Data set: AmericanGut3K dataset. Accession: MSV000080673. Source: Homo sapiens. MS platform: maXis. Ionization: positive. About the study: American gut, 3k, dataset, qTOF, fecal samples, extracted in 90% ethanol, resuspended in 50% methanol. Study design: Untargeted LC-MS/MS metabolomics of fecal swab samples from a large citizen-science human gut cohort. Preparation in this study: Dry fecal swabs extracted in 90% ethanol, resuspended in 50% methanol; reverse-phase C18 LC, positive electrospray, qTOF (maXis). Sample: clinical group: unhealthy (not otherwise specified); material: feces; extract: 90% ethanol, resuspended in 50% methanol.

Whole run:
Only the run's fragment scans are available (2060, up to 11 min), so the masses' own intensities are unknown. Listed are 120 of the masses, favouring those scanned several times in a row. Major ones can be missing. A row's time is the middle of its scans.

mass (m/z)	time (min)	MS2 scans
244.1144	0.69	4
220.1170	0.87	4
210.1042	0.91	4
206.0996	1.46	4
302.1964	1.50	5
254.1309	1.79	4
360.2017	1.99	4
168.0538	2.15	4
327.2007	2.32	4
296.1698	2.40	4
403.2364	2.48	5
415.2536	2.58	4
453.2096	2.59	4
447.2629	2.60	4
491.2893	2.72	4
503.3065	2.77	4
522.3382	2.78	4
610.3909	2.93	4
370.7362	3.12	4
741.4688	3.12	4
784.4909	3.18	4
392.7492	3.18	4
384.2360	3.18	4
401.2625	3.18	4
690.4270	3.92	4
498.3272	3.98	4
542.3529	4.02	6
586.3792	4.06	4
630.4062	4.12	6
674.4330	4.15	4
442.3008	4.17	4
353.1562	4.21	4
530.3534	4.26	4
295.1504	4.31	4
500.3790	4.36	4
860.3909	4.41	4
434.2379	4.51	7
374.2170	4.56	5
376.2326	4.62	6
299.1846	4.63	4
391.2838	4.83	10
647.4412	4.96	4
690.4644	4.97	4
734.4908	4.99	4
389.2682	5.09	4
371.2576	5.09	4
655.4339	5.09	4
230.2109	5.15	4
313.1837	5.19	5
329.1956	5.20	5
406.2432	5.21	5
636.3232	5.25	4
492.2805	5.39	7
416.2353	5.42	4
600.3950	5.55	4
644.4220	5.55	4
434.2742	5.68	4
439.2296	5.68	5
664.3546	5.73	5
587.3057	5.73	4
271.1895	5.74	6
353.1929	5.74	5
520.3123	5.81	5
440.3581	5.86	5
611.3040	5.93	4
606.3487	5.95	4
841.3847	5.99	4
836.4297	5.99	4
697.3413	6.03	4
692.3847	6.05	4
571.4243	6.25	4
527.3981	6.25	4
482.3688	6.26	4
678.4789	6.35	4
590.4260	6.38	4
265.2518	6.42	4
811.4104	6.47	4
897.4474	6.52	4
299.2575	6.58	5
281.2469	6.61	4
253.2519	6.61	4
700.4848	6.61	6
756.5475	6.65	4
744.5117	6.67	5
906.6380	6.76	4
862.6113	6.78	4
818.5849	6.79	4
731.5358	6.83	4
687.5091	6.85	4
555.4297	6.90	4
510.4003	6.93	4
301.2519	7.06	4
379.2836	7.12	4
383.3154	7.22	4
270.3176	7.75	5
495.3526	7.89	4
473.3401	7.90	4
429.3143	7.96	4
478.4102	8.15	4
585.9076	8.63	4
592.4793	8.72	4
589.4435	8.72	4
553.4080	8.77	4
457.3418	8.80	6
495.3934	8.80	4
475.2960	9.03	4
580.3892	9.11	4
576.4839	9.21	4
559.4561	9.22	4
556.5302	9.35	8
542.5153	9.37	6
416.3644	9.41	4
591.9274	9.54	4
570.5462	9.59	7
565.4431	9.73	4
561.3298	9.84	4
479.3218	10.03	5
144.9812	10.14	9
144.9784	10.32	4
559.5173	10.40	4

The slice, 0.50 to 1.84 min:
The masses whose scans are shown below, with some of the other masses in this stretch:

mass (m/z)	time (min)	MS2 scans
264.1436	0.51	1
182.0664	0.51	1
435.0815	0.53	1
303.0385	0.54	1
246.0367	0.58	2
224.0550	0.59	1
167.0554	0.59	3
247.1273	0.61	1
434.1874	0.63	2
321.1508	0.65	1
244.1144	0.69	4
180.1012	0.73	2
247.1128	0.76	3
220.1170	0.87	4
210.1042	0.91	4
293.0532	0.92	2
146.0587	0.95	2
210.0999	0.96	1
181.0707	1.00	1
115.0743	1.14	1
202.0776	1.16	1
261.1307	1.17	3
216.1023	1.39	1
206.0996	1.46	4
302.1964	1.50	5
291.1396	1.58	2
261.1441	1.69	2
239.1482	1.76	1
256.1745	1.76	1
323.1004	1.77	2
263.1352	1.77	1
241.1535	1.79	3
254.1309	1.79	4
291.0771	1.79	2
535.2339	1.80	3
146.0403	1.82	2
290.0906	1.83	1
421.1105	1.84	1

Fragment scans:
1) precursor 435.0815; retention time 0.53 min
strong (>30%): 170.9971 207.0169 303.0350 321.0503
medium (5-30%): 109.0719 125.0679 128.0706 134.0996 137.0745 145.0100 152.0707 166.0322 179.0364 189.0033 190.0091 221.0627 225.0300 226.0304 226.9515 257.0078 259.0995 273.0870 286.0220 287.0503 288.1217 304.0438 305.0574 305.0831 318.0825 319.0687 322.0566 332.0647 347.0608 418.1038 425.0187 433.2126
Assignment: By mass alone: 152.0707 C8H10NO2+, 128.0706 C6H10NO2+. Formula: undetermined. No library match.

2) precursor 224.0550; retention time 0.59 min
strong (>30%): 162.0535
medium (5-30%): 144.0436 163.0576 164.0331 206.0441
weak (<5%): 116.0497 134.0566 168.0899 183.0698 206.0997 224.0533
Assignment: Likely formula C10H9NO5 ([M+H]+, ion C10H10NO5+). Estimated probability 0.88.
Fragment ions: m/z 224.0533 precursor; m/z 206.0441 C10H8NO4+; m/z 164.0331 C8H6NO3+; m/z 162.0535 C9H8NO2+; m/z 144.0436 C9H6NO+
Ranked candidates for C10H9NO5 [M+H]+: 2,3-dihydro-3,5-dihydroxy-2-oxo-3-indoleacetic acid, O=C(O)CC1(O)C(=O)Nc2ccc(O)cc21, p=0.45; not listed, p=0.55

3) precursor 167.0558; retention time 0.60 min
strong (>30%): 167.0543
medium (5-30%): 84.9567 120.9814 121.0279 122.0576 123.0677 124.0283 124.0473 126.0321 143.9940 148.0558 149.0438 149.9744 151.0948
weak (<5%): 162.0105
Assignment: The ion is C6H7N4O2+.

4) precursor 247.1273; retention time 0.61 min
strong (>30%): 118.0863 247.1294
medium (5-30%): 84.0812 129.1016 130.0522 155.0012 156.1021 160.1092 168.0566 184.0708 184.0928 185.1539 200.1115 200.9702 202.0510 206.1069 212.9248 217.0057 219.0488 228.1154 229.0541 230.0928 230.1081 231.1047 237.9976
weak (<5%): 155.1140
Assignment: By mass alone: 118.0863 C5H12NO2+, 84.0812 C5H10N+. Often a marker: 84.0812 (lysine or pipecolate immonium); isomers are possible. Formula: undetermined. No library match.

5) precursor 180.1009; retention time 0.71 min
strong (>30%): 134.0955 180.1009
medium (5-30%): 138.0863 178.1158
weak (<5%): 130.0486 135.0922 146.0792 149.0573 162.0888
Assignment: Tentatively N-Methylphenylalanine, CNC(Cc1ccccc1)C(=O)O (C10H13NO2, [M+H]+). A better scan would help confirm this. Estimated probability 0.59.
Fragment ions: m/z 180.1009 precursor; m/z 134.0955 C9H12N+
Ranked candidates for C10H13NO2 [M+H]+: N-Methylphenylalanine, CNC(Cc1ccccc1)C(=O)O, p=0.59; not listed, p=0.41

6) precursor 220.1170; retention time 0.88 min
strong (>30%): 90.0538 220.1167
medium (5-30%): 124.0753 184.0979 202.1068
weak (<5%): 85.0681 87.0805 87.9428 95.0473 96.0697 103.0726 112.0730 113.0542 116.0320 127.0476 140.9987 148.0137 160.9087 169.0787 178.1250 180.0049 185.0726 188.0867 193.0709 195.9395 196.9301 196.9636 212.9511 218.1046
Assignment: Likely pantothenic acid, CC(C)(CO)C(O)C(=O)NCCC(=O)O (C9H17NO5, [M+H]+). A better scan would help confirm this. Estimated probability 0.86.
Fragment ions: m/z 220.1167 precursor; m/z 202.1068 C9H16NO4+; m/z 124.0753 C7H10NO+; m/z 90.0538 C3H8NO2+; m/z 87.0805 C5H11O+
Ranked candidates for C9H17NO5 [M+H]+: pantothenic acid, CC(C)(CO)C(O)C(=O)NCCC(=O)O, p=0.86; not listed, p=0.14

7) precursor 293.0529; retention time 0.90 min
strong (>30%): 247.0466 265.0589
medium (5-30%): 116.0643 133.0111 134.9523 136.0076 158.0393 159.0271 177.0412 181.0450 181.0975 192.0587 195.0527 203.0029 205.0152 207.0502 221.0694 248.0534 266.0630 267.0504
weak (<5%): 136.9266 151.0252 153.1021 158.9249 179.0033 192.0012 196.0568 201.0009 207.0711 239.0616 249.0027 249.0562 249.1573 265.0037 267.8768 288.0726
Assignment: Likely metal adduct ion. Estimated probability 0.55.

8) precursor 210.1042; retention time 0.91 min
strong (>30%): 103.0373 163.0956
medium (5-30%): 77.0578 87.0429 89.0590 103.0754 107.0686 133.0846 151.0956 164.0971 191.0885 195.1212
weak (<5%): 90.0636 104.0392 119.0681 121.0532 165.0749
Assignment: Formula: undetermined. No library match.

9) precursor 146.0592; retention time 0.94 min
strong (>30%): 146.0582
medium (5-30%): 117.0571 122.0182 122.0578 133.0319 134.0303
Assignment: Tentative composition C9H8NO+. A better scan would help confirm this.

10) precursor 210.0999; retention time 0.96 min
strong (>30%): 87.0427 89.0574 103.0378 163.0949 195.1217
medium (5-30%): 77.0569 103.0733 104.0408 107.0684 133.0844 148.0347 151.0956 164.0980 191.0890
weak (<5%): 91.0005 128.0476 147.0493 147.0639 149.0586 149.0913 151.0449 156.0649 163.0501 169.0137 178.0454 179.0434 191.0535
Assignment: By mass alone: 87.0427 C4H7O2+. Formula: undetermined. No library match.

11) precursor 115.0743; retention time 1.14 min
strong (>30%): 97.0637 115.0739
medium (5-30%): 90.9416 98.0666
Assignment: Likely formula C6H10O2 ([M+H]+, ion C6H11O2+). Estimated probability 0.92.
Fragment ions: m/z 115.0739 precursor; m/z 97.0637 C6H9O+
Ranked candidates for C6H10O2 [M+H]+: Hexane-2,5-dione, CC(=O)CCC(C)=O, p=0.18; 5-Hexanolide, CC1CCCC(=O)O1, p=0.04; Gamma-Caprolactone, CCC1CCC(=O)O1, p=0.03; not listed, p=0.75

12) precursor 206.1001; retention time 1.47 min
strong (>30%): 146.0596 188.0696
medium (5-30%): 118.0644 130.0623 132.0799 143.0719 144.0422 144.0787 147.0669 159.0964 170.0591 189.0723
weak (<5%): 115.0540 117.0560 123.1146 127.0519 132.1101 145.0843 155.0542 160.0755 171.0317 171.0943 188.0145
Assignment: By mass alone: 132.0799 C9H10N+, 118.0644 C8H8N+. Formula: undetermined. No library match.

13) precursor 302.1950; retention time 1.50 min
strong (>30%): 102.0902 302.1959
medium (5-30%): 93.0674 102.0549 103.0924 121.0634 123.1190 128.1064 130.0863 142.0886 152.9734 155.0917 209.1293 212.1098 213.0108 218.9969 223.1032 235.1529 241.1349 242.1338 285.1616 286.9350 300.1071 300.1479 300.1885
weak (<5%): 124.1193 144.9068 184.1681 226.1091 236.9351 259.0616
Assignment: Tentative composition C15H28NO5+. Estimated probability 0.58.
Fragment ions: m/z 302.1959 precursor; m/z 235.1529 C11H23O5+; m/z 184.1681 C11H22NO+; m/z 130.0863 C6H12NO2+; m/z 128.1064 C7H14NO+; m/z 121.0634 C8H9O+; m/z 102.0902 C5H12NO+; m/z 102.0549 C4H8NO2+

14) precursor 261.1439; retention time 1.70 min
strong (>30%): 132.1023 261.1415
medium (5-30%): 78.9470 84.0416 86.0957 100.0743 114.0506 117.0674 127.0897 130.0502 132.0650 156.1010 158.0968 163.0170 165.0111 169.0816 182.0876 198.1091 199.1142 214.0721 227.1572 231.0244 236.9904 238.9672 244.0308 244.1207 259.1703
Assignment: The ion is C11H21N2O5+.

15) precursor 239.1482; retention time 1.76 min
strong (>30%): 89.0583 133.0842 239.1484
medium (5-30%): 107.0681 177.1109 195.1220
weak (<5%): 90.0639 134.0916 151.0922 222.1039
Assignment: Likely pentaethylene glycol, OCCOCCOCCOCCOCCO (C10H22O6, [M+H]+). Estimated probability 0.74. Likely class: Organooxygen compounds.
Fragment ions: m/z 239.1484 precursor; m/z 195.1220 C8H19O5+; m/z 89.0583 C4H9O2+
Ranked candidates for C10H22O6 [M+H]+: pentaethylene glycol, OCCOCCOCCOCCOCCO, p=0.74; not listed, p=0.26

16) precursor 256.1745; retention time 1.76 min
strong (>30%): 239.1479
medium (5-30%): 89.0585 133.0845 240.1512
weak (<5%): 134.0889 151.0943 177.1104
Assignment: Comes out with scan 15, and together they fit one molecule, C10H22O6, as [M+H]+ there and [M+NH4]+ here. Likely pentaethylene glycol, OCCOCCOCCOCCOCCO (C10H22O6, [M+NH4]+). Estimated probability 0.74.
Fragment ions: m/z 239.1479 C10H23O6+; m/z 89.0585 C4H9O2+
Ranked candidates for C10H22O6 [M+NH4]+: pentaethylene glycol, OCCOCCOCCOCCOCCO, p=0.74; not listed, p=0.26

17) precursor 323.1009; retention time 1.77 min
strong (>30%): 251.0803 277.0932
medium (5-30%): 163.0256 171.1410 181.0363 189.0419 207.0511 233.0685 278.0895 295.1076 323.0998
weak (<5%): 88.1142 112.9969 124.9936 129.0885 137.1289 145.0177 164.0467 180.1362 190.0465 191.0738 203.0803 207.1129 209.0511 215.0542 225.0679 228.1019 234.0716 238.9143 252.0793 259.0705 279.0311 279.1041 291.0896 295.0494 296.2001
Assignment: Likely metal adduct ion. Estimated probability 0.51.

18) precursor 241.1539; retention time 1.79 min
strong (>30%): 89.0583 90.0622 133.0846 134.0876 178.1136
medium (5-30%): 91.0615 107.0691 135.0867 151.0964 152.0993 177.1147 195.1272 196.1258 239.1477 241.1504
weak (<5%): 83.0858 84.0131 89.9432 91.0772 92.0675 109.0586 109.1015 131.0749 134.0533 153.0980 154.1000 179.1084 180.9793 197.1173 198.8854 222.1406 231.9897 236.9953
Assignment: By mass alone: 107.0691 C4H11O3+, 89.0583 C4H9O2+. Often a marker: 89.0583 (polyethylene glycol unit); isomers are possible. Formula: undetermined. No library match.

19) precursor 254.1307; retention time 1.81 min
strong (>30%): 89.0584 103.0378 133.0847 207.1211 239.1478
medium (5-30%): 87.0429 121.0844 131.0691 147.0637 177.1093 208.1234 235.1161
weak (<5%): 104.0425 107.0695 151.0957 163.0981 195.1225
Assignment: Formula: undetermined. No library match.

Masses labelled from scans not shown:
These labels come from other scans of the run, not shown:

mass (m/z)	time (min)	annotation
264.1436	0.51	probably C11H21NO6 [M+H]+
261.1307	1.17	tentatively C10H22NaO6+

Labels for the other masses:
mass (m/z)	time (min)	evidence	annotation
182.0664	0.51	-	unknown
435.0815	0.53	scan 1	unknown
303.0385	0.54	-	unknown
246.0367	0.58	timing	probably [M+Na]+ of the molecule that gives 224.0550 (C10H9NO5)
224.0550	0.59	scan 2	probably C10H9NO5 [M+H]+
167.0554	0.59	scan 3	probably C6H7N4O2+
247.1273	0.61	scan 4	unknown
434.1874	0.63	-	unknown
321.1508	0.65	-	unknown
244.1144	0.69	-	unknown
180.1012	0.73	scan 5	tentatively N-Methylphenylalanine, C10H13NO2 [M+H]+
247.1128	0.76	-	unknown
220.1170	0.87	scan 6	likely pantothenic acid, C9H17NO5 [M+H]+
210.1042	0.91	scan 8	unknown
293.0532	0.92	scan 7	probably a metal adduct ion
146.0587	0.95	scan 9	tentatively C9H8NO+
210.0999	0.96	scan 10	unknown
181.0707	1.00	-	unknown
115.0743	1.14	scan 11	probably C6H10O2 [M+H]+
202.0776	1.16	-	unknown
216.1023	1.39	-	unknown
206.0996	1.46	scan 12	unknown
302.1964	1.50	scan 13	tentatively C15H28NO5+
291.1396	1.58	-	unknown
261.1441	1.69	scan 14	probably C11H21N2O5+
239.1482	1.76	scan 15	likely pentaethylene glycol, C10H22O6 [M+H]+, usually a lab contaminant
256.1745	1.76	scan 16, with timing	probably [M+NH4]+ of the molecule that gives 239.1482 (likely pentaethylene glycol), usually a lab contaminant
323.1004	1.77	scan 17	probably a metal adduct ion
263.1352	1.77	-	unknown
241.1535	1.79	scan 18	unknown
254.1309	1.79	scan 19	unknown
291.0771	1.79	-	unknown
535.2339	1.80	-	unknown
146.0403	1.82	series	probably an ethoxylated polymer, one of a series with steps of C2H4O
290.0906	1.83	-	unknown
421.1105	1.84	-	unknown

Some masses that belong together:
- At 0.59 min, 2 masses probably come from one molecule, C10H9NO5: 224.0550 [M+H]+ and 246.0367 [M+Na]+.
- At 1.76 min, 2 masses probably come from one molecule, likely pentaethylene glycol (C10H22O6), usually a lab contaminant: 239.1482 [M+H]+ and 256.1745 [M+NH4]+.